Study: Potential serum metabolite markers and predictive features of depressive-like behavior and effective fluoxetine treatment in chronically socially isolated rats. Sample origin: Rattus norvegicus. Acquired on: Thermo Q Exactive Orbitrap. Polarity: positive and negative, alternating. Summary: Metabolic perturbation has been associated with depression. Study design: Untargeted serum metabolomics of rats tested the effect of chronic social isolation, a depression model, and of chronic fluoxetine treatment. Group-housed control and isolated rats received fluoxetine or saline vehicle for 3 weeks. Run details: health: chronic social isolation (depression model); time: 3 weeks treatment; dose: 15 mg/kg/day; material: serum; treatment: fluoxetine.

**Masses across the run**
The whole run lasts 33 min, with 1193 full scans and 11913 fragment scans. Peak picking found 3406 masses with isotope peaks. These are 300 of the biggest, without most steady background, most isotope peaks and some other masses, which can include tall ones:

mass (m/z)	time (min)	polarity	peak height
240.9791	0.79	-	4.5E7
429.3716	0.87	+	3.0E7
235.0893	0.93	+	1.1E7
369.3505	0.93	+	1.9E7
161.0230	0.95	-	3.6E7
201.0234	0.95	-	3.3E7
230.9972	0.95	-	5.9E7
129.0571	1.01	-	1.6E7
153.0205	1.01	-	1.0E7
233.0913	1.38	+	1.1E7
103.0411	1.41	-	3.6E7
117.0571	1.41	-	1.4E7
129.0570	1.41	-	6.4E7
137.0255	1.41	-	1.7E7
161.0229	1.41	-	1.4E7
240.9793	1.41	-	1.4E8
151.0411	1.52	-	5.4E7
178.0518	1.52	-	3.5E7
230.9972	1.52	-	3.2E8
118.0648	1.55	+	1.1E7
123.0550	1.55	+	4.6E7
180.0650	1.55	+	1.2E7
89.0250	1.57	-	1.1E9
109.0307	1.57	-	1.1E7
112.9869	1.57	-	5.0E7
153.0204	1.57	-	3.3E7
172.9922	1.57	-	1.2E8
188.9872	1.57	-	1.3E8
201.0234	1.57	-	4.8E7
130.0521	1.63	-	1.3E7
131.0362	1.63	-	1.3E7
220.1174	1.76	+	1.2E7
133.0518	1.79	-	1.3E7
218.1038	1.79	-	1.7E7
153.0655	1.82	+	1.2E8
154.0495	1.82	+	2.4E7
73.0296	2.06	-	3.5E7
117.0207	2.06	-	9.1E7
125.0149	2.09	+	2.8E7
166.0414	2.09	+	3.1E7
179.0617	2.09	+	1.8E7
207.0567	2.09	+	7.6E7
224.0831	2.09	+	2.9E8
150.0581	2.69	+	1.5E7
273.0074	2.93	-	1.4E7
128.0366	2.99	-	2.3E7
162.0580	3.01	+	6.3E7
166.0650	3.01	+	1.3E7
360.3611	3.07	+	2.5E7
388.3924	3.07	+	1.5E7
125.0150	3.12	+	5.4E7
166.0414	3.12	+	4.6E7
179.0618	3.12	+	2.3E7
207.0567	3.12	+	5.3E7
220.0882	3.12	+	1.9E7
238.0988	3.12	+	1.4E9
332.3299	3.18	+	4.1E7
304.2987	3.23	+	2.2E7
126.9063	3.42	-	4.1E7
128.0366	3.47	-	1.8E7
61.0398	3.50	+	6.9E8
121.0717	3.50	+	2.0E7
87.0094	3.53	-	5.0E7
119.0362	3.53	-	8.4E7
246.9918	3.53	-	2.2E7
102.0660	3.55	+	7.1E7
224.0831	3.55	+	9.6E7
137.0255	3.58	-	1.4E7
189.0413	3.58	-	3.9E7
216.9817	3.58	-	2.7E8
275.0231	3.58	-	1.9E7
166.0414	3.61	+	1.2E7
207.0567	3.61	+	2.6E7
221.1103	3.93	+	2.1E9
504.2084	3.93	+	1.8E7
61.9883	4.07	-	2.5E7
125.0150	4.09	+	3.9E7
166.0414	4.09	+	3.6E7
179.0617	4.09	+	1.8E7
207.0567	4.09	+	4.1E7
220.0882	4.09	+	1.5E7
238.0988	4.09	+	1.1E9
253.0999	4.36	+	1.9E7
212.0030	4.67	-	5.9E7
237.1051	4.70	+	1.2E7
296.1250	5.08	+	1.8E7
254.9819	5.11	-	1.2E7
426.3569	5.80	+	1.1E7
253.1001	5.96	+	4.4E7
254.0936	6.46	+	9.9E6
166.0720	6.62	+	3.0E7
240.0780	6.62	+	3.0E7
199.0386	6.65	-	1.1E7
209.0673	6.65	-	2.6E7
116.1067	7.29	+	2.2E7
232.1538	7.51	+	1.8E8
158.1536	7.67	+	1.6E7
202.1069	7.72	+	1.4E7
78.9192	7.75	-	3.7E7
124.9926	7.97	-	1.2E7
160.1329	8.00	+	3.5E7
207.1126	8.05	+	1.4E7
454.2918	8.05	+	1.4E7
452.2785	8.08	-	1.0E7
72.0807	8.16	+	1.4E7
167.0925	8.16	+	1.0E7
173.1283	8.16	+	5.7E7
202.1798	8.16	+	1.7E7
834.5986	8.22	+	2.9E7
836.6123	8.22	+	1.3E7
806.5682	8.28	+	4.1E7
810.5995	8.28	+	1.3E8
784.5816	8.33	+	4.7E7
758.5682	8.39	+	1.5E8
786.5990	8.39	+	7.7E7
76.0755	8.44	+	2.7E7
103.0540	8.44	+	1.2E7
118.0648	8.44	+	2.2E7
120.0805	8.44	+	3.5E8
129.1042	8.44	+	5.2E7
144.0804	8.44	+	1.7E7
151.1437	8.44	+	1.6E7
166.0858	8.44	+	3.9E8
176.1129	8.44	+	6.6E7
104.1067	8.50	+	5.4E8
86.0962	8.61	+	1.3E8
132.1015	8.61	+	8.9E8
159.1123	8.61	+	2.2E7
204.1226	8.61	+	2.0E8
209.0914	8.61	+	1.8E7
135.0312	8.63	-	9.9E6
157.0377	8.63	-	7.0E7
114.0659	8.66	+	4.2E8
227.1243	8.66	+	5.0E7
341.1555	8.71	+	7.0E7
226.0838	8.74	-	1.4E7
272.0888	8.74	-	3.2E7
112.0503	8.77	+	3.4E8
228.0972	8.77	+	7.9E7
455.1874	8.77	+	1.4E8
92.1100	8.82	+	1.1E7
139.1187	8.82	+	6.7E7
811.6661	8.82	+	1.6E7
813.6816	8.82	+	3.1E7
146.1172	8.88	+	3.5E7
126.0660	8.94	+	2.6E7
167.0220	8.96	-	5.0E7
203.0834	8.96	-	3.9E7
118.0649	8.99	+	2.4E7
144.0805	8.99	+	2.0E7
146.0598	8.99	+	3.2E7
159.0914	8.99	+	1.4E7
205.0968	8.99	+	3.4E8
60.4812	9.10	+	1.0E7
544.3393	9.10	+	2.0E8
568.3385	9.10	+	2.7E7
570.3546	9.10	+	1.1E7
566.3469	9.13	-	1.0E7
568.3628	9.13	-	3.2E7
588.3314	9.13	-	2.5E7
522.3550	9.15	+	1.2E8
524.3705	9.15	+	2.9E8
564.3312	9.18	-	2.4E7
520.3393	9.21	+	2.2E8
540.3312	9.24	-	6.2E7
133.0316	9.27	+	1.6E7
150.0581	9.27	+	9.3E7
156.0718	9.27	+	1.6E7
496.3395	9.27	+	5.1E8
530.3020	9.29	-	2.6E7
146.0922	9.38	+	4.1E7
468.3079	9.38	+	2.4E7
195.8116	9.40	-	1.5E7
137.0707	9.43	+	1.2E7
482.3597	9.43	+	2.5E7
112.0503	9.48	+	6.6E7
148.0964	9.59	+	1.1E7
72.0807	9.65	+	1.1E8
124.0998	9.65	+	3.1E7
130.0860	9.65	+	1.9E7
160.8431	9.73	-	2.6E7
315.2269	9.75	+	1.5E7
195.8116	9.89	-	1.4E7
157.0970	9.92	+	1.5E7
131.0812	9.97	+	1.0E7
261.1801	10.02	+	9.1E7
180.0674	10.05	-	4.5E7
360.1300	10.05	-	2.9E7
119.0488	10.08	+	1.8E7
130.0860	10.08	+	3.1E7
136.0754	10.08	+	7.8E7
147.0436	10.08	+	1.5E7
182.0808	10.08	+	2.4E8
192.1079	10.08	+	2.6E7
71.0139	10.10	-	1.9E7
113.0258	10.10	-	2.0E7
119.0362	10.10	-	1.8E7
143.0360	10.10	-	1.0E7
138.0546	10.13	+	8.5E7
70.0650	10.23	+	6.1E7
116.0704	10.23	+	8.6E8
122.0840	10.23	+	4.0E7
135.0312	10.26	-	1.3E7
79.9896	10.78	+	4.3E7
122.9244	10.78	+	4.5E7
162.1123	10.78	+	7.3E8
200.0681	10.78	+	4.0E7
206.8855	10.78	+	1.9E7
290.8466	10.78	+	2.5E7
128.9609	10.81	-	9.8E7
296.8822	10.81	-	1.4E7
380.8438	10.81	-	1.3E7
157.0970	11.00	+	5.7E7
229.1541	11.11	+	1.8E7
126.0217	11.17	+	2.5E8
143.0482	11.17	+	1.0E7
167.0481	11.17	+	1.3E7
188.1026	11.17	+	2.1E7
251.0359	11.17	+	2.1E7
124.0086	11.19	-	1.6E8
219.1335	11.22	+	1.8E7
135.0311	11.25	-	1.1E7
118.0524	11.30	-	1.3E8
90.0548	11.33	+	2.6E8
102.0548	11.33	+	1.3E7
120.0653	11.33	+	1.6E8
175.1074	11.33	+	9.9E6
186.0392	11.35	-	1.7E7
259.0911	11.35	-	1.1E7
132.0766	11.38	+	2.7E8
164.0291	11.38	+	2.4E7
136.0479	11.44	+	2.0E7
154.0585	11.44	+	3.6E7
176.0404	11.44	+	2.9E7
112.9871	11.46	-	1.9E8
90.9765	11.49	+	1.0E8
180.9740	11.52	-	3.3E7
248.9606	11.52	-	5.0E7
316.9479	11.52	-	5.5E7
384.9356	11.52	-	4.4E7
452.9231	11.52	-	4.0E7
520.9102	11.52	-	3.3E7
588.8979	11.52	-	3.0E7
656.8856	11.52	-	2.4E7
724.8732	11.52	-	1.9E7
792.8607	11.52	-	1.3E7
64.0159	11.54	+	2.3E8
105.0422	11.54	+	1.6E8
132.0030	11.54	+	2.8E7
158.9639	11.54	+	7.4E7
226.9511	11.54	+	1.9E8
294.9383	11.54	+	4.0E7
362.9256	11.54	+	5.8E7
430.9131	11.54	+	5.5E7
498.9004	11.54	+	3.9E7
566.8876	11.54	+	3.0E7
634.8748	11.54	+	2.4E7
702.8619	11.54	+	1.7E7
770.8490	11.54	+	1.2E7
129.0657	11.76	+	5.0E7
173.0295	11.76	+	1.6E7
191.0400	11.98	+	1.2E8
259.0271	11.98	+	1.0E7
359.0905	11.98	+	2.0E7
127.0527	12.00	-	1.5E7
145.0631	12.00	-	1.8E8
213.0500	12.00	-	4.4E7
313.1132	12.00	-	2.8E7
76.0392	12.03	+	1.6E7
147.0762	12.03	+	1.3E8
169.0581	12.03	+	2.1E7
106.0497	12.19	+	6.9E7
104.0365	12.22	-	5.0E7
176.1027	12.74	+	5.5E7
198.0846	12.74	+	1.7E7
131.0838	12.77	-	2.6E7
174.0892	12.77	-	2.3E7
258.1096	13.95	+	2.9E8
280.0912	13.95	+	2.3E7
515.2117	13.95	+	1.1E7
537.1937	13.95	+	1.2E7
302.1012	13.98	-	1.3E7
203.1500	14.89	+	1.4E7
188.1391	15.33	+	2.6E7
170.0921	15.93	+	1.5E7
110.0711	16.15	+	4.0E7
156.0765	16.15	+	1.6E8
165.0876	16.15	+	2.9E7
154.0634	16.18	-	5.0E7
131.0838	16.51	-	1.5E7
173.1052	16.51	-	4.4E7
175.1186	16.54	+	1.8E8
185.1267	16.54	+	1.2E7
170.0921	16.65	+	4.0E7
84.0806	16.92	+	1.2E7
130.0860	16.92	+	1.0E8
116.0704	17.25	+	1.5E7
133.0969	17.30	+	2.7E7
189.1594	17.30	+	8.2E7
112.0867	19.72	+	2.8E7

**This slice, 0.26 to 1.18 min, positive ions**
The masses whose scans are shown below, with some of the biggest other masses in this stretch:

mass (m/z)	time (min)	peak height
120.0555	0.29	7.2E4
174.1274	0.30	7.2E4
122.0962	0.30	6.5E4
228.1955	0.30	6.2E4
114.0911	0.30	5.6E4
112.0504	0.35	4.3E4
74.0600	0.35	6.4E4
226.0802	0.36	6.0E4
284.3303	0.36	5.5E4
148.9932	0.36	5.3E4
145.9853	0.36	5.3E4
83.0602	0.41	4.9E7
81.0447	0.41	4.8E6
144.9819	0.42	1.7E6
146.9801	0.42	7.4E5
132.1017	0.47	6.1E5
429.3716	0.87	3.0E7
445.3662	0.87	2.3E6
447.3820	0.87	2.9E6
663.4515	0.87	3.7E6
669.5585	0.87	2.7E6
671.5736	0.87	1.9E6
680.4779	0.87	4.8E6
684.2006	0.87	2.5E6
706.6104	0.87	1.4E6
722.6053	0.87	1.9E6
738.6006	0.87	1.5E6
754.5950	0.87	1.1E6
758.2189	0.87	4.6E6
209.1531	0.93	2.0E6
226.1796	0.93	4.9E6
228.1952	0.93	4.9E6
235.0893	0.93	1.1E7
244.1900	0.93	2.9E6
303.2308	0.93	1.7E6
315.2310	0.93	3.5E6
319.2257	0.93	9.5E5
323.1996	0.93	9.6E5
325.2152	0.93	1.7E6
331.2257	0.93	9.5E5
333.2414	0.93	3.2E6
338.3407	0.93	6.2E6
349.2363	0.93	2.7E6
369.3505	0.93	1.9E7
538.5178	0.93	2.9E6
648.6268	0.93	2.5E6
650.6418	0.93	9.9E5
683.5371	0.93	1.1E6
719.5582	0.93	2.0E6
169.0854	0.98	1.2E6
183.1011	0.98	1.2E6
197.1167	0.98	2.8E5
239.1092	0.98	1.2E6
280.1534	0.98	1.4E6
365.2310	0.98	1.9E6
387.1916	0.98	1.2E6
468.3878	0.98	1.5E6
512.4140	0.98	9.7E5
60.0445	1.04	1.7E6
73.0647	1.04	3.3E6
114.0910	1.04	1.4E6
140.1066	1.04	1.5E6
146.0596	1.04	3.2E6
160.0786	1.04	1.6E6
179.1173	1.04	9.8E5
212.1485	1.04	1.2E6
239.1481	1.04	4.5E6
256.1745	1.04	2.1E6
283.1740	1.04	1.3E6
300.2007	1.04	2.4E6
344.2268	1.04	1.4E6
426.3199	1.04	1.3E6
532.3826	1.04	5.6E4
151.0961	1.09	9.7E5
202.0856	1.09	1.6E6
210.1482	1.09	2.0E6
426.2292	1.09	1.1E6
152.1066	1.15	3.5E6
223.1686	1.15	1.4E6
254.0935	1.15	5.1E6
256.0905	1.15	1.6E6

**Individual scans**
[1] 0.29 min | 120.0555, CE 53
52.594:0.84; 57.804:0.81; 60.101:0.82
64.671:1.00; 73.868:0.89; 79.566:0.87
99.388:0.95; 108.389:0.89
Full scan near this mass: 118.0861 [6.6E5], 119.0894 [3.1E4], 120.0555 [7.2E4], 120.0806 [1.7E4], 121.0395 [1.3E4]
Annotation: The ion is C6H6N3+. A better scan would help confirm this. Some main peaks are unassigned, so the spectrum may be mixed.

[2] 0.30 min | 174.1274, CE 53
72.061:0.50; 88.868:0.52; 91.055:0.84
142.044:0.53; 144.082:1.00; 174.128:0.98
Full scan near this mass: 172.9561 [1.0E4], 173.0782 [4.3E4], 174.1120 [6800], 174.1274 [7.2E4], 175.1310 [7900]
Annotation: Likely formula C12H15N ([M+H]+, ion C12H16N+).
Peak assignments:
- 91.055 = C7H7+
- 144.082 = C10H10N+
- 174.128 = C12H16N+ (precursor)
Ranked candidates for C12H15N [M+H]+:
- C#CCNC(C)Cc1ccccc1: 0.33
- 3-ethylidene-2-(2-methylbut-2-enylidene)pyridine, CC=C(C)C=c1ncccc1=CC: 0.04
- 2,5-bis(ethenyl)-3-methyl-4-[(Z)-prop-1-enyl]-1H-pyrrole, C=Cc1[nH]c(C=C)c(C=CC)c1C: 0.03
- something else: 0.60

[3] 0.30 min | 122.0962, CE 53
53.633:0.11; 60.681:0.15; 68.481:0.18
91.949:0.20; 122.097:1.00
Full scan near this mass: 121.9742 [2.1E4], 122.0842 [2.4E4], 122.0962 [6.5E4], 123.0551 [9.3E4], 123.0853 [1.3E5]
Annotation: Tentative composition C8H12N+. A better scan would help confirm this.

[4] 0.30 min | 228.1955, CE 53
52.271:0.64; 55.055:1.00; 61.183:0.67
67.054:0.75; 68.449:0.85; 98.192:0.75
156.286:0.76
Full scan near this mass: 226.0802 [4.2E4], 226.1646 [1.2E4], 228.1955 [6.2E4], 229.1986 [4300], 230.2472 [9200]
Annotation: The ion is C13H26NO2+. A better scan would help confirm this. Some main peaks are unassigned, so the spectrum may be mixed.

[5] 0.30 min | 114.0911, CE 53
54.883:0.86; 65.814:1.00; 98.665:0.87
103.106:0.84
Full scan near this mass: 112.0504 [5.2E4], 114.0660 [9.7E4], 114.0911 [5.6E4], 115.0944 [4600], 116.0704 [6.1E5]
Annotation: Tentative composition C6H12NO+. A better scan would help confirm this. Some main peaks are unassigned, so the spectrum may be mixed. The spectrum may be mixed.

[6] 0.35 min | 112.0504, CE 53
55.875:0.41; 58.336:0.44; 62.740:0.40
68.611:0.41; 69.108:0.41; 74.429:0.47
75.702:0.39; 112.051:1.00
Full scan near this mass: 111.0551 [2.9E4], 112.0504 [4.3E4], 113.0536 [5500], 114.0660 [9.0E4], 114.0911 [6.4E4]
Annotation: Tentative composition C4H6N3O+. Another ion of the same compound would help confirm this. Some main peaks are unassigned, so the spectrum may be mixed.

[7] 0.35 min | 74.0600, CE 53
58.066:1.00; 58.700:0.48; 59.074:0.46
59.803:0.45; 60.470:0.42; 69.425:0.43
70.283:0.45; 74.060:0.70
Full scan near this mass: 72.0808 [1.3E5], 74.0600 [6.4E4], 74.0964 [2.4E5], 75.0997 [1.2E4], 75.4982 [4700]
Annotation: The ion is C3H8NO+. The spectrum may be mixed.

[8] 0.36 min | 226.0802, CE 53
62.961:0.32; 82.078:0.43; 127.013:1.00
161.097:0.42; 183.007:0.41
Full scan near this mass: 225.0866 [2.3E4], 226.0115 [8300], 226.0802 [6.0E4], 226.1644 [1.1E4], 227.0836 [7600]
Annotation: Tentative composition C12H15ClNO+. The selected precursor is its M+2 isotope peak.

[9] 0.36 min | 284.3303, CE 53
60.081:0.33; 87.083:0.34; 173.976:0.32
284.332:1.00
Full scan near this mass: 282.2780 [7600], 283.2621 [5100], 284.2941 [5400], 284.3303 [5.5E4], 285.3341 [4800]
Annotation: Tentative composition C19H42N+.

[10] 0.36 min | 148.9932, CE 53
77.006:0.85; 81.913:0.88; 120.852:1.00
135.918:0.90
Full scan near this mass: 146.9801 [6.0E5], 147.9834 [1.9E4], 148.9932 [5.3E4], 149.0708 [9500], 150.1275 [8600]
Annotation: Likely inorganic or metal-containing ion.

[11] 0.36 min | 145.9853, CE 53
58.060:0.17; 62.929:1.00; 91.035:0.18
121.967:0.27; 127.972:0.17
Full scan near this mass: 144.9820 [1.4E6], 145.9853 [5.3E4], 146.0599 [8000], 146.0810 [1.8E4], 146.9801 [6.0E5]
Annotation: Likely inorganic or metal-containing ion.

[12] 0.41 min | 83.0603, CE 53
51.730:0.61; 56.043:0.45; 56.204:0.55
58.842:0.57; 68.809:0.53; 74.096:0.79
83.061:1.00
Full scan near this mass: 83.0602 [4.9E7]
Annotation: Tentative composition C4H7N2+. A better scan would help confirm this. Some main peaks are unassigned, so the spectrum may be mixed.

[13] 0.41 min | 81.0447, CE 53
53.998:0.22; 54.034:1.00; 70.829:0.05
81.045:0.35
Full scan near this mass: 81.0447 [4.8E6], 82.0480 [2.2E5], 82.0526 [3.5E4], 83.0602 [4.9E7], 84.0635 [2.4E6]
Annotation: Likely formula C4H4N2 ([M+H]+, ion C4H5N2+).
Peak assignments:
- 54.034 = C3H4N+
- 81.045 = C4H5N2+ (precursor)
Ranked candidates for C4H4N2 [M+H]+:
- Pyrimidine, c1cncnc1: 0.29
- Pyridazine, c1ccnnc1: 0.07
- Pyrazine, c1cnccn1: 0.07
- something else: 0.57

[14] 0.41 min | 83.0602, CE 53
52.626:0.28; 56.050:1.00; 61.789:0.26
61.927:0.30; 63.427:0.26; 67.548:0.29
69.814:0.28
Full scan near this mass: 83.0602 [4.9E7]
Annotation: The ion is C4H7N2+. A better scan would help confirm this. Some main peaks are unassigned, so the spectrum may be mixed.

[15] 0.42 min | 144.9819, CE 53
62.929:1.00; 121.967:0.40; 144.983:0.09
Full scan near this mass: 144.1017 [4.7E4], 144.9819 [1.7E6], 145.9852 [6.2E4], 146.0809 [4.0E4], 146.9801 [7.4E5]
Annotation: Likely inorganic or metal-containing ion.

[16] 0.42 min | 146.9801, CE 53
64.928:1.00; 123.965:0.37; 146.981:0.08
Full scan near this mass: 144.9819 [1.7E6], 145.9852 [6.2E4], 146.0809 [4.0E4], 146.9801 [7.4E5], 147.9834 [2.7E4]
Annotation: Likely inorganic or metal-containing ion.

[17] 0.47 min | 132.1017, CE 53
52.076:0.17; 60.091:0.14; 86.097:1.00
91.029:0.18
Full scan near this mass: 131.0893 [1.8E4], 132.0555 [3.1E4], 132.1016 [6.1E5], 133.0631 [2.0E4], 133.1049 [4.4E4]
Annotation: Likely formula C6H13NO2 ([M+H]+, ion C6H14NO2+). Class: Carboxylic acids and derivatives.
Peak assignments:
- 86.097 = C5H12N+
Ranked candidates for C6H13NO2 [M+H]+:
- Isoleucine, CCC(C)C(N)C(=O)O: 0.27
- Leucine, CC(C)CC(N)C(=O)O: 0.05
- something else: 0.68

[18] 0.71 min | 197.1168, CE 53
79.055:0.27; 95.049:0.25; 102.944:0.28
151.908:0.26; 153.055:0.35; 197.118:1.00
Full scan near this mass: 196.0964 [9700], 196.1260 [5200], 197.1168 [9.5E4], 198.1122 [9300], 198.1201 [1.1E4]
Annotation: The ion is C11H17O3+.
Peak assignments:
- 79.055 = C6H7+
- 95.049 = C6H7O+
- 153.055 = C8H9O3+
- 197.118 = C11H17O3+ (precursor)
Ranked candidates for C11H16O3 [M+H]+:
- 5-butyl-4-methoxy-6-methyl-2H-pyran-2-one, CCCCc1c(OC)cc(=O)oc1C: 0.24
- 2,6-Dimethoxy-4-propylphenol, CCCc1cc(OC)c(O)c(OC)c1: 0.10
- 3-butyl-4-methoxy-6-methylpyran-2-one, CCCCc1c(OC)cc(C)oc1=O: 0.06
- something else: 0.60

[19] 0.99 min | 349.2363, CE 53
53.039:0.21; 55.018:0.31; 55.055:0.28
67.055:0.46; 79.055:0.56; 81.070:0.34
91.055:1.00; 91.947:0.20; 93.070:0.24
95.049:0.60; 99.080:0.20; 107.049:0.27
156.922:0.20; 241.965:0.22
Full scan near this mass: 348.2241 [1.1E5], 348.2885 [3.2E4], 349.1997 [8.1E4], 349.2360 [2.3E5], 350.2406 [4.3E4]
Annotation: Likely formula C21H32O4 ([M+H]+, ion C21H33O4+).
Peak assignments:
- 53.039 = C4H5+
- 55.018 = C3H3O+
- 55.055 = C4H7+
- 67.055 = C5H7+
- 79.055 = C6H7+
- 81.070 = C6H9+
- 91.055 = C7H7+
- 93.070 = C7H9+
- 95.049 = C6H7O+
- 99.080 = C6H11O+
- 107.049 = C7H7O+

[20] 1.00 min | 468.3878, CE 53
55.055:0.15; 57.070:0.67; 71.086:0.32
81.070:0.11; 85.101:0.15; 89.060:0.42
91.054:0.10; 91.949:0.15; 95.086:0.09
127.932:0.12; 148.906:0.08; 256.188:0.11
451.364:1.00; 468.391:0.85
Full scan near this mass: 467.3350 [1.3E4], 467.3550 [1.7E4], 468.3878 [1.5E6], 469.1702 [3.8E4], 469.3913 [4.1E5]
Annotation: [M+NH4]+ of C24H50O7; a weak lead is Hexaethylene glycol monododecyl ether, CCCCCCCCCCCCOCCOCCOCCOCCOCCOCCO or something close to it.
Peak assignments:
- 55.055 = C4H7+
- 57.070 = C4H9+
- 71.086 = C5H11+
- 81.070 = C6H9+
- 85.101 = C6H13+
- 91.054 = C7H7+
- 95.086 = C7H11+
- 451.364 = C24H51O7+
- 468.391 = C24H54NO7+ (precursor)

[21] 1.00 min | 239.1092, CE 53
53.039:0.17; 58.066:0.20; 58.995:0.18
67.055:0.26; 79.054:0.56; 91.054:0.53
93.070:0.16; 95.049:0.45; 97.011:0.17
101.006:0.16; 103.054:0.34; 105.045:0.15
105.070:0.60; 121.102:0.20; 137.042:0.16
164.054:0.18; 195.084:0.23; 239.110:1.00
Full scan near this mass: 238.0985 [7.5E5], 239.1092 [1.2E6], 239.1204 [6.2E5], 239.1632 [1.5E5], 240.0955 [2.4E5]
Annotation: No annotation.

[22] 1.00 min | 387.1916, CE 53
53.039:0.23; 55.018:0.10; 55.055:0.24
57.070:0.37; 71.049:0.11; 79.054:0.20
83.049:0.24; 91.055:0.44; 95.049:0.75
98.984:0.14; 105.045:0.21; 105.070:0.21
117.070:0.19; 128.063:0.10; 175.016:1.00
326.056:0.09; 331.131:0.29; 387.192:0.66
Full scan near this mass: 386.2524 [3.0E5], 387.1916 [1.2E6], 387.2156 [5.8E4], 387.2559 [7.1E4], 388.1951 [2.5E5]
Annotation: Tentative composition C21H32KO4+. Another ion of the same compound would help confirm this.
Peak assignments:
- 53.039 = C4H5+
- 55.018 = C3H3O+
- 55.055 = C4H7+
- 57.070 = C4H9+
- 71.049 = C4H7O+
- 79.054 = C6H7+
- 83.049 = C5H7O+
- 91.055 = C7H7+
- 95.049 = C6H7O+
- 98.984 = C2H4KO2+
- 105.070 = C8H9+
- 117.070 = C9H9+
- 175.016 = C8H8KO2+
- 331.131 = C17H24KO4+
- 387.192 = C21H32KO4+ (precursor)

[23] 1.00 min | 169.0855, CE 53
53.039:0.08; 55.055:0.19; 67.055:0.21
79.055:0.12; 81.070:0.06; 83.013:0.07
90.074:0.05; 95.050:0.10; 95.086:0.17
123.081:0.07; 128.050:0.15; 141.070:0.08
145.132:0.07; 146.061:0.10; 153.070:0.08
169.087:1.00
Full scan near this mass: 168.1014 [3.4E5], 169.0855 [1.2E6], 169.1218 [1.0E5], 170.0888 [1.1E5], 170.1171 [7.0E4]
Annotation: The ion is C9H13O3+.
Peak assignments:
- 53.039 = C4H5+
- 55.055 = C4H7+
- 67.055 = C5H7+
- 79.055 = C6H7+
- 81.070 = C6H9+
- 83.013 = C4H3O2+
- 95.050 = C6H7O+
- 95.086 = C7H11+
- 123.081 = C8H11O+
- 169.087 = C9H13O3+ (precursor)

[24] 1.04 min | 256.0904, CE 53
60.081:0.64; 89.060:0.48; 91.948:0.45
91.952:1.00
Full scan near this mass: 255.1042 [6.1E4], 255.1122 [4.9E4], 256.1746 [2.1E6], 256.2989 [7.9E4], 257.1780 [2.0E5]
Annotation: Tentative composition C13H17ClNO2+. The selected precursor is its M+2 isotope peak. The spectrum may be mixed.

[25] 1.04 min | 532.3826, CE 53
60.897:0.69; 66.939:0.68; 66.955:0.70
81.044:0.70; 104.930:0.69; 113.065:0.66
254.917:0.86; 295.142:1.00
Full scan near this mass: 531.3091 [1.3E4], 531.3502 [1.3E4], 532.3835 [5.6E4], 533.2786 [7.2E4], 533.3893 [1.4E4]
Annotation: Tentative composition C28H54NO8+. A better scan would help confirm this. Some main peaks are unassigned, so the spectrum may be mixed.

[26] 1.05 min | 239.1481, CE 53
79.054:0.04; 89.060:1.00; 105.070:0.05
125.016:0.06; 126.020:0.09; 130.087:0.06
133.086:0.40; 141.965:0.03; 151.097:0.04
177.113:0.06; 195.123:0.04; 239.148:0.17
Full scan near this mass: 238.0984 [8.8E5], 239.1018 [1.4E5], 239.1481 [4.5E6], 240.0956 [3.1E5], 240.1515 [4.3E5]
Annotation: [M+H]+ of C10H22O6, probably pentaethylene glycol, OCCOCCOCCOCCOCCO. Class: Organooxygen compounds.
Peak assignments:
- 79.054 = C6H7+
- 89.060 = C4H9O2+
- 105.070 = C8H9+
- 133.086 = C6H13O3+
- 177.113 = C8H17O4+
- 195.123 = C8H19O5+
- 239.148 = C10H23O6+ (precursor)
Ranked candidates for C10H22O6 [M+H]+:
- pentaethylene glycol, OCCOCCOCCOCCOCCO: 0.88
- something else: 0.12

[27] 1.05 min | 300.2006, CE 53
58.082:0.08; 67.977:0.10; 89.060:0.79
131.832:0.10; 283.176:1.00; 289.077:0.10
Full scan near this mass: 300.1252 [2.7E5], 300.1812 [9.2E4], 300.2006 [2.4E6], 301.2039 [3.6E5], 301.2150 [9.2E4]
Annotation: Tentatively Hexaethylene glycol, OCCOCCOCCOCCOCCOCCO (C12H26O7, [M+NH4]+). Class: Organooxygen compounds. A better scan would help confirm this.
Peak assignments:
- 89.060 = C4H9O2+
- 283.176 = C12H27O7+
Ranked candidates for C12H26O7 [M+NH4]+:
- Hexaethylene glycol, OCCOCCOCCOCCOCCOCCO: 0.59
- something else: 0.41

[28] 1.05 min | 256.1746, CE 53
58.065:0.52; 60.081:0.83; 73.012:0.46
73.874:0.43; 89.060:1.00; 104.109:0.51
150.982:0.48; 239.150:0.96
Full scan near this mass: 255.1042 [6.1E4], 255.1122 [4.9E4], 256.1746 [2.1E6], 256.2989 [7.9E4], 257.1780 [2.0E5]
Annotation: Comes out with scan 26, and together they fit one molecule, C10H22O6, as [M+H]+ there and [M+NH4]+ here. The ion is then C10H26NO6+.
Peak assignments:
- 89.060 = C4H9O2+
- 239.150 = C10H23O6+

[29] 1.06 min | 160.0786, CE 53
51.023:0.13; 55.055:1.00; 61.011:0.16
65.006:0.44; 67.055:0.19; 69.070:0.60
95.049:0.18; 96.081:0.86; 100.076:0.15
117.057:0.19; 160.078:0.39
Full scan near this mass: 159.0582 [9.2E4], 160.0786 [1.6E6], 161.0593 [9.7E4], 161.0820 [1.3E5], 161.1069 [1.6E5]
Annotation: The ion is C7H14NOS+.
Peak assignments:
- 51.023 = C4H3+
- 55.055 = C4H7+
- 61.011 = C2H5S+
- 65.006 = CH5OS+
- 67.055 = C5H7+
- 69.070 = C5H9+
- 95.049 = C6H7O+
- 96.081 = C6H10N+
- 100.076 = C5H10NO+
- 160.078 = C7H14NOS+ (precursor)

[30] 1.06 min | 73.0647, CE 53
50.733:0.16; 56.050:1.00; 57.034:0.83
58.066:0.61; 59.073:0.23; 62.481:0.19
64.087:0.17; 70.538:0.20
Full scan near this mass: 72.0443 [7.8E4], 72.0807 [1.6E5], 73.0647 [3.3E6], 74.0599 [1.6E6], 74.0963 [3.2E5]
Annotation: Likely formula C4H8O ([M+H]+, ion C4H9O+). Some main peaks are unassigned, so the spectrum may be mixed.

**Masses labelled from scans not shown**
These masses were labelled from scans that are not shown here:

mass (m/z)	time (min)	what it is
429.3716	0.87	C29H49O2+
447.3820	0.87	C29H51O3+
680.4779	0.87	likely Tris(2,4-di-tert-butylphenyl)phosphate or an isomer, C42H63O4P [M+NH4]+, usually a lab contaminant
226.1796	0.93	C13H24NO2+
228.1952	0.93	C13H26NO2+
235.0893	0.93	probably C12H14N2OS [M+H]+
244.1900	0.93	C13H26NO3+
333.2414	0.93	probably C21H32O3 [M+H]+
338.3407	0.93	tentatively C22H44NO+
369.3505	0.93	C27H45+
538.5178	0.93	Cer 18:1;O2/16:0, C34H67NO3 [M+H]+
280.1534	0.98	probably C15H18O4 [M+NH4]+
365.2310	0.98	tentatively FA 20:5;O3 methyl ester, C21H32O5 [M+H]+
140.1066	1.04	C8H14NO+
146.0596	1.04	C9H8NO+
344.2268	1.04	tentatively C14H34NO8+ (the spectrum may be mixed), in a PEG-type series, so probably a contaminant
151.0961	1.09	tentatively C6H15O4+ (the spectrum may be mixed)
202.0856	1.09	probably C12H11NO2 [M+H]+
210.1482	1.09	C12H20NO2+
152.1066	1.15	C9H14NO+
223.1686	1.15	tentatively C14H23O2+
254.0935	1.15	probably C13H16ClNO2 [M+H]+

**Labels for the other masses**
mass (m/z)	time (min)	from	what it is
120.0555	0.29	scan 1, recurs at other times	probably C6H6N3+ (the spectrum may be mixed) (perhaps background, or a peak's tail)
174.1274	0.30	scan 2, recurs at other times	probably C12H15N [M+H]+ (perhaps background, or a peak's tail)
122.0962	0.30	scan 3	tentatively C8H12N+
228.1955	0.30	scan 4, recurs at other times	probably C13H26NO2+ (the spectrum may be mixed) (perhaps background, or a peak's tail)
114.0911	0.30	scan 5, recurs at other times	tentatively C6H12NO+ (the spectrum may be mixed) (perhaps background, or a peak's tail)
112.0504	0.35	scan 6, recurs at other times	tentatively C4H6N3O+ (the spectrum may be mixed) (perhaps background, or a peak's tail)
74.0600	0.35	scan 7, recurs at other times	probably C3H8NO+ (the spectrum may be mixed) (perhaps background, or a peak's tail)
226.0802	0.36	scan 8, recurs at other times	perhaps an isotope peak of C12H15ClNO+ (perhaps background, or a peak's tail)
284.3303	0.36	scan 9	tentatively C19H42N+
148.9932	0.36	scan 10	probably an inorganic or metal-containing ion
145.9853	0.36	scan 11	probably an inorganic or metal-containing ion
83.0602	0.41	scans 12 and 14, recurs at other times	tentatively C4H7N2+ (the spectrum may be mixed) (perhaps background, or a peak's tail)
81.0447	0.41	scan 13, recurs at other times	probably C4H4N2 [M+H]+ (perhaps background, or a peak's tail)
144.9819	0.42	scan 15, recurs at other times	probably an inorganic or metal-containing ion (perhaps background, or a peak's tail)
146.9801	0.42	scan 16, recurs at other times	probably an inorganic or metal-containing ion (perhaps background, or a peak's tail)
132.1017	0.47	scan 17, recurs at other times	probably C6H13NO2 [M+H]+ (perhaps background, or a peak's tail)
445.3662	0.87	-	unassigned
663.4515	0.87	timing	probably [M+H]+ of the molecule that gives 680.4779 (likely Tris(2,4-di-tert-butylphenyl)phosphate or an isomer), usually a lab contaminant
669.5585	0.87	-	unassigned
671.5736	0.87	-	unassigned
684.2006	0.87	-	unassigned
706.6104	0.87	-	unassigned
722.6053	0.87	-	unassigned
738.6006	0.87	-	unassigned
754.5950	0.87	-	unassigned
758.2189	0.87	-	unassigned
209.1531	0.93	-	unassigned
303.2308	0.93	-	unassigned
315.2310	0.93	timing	probably [M+H-H2O]+ of the molecule that gives 333.2414 (C21H32O3)
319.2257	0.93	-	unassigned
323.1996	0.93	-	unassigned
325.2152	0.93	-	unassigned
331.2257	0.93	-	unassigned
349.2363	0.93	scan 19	probably C21H32O4 [M+H]+
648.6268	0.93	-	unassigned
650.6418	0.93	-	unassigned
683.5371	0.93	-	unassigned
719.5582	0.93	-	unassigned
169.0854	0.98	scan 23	C9H13O3+
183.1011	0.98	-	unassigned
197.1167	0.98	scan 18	C11H17O3+
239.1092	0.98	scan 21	unassigned
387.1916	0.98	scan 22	tentatively C21H32KO4+
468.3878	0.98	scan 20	tentatively Hexaethylene glycol monododecyl ether or an isomer, C24H50O7 [M+NH4]+, usually a lab contaminant
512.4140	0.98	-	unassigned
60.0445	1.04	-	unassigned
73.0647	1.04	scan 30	probably C4H8O [M+H]+ (the spectrum may be mixed)
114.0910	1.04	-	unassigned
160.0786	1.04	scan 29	C7H14NOS+
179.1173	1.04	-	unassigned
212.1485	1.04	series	likely an ethoxylated polymer, one of a series 44.026 Da apart in neutral mass
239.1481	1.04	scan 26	likely pentaethylene glycol, C10H22O6 [M+H]+, usually a lab contaminant
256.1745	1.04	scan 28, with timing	probably [M+NH4]+ of the molecule that gives 239.1481 (likely pentaethylene glycol), usually a lab contaminant
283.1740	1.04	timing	probably [M+H]+ of the molecule that gives 300.2007 (tentatively Hexaethylene glycol), usually a lab contaminant
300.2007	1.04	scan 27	tentatively Hexaethylene glycol, C12H26O7 [M+NH4]+, usually a lab contaminant
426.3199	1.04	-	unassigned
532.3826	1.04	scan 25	tentatively C28H54NO8+ (the spectrum may be mixed)
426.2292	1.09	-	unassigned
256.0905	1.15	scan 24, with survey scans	probably an isotope peak of 254.0935

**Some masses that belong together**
- At 0.87 min, 2 masses probably come from one molecule, likely Tris(2,4-di-tert-butylphenyl)phosphate or an isomer (C42H63O4P), usually a lab contaminant: 680.4779 [M+NH4]+ and 663.4515 [M+H]+.
- At 0.93 min, 2 masses probably come from one molecule, C21H32O3: 333.2414 [M+H]+ and 315.2310 [M+H-H2O]+.
- At 1.04 min, 2 masses probably come from one molecule, likely pentaethylene glycol (C10H22O6), usually a lab contaminant: 239.1481 [M+H]+ and 256.1745 [M+NH4]+.
- At 1.04 min, 2 masses probably come from one molecule, tentatively Hexaethylene glycol (C12H26O7), usually a lab contaminant: 300.2007 [M+NH4]+ and 283.1740 [M+H]+.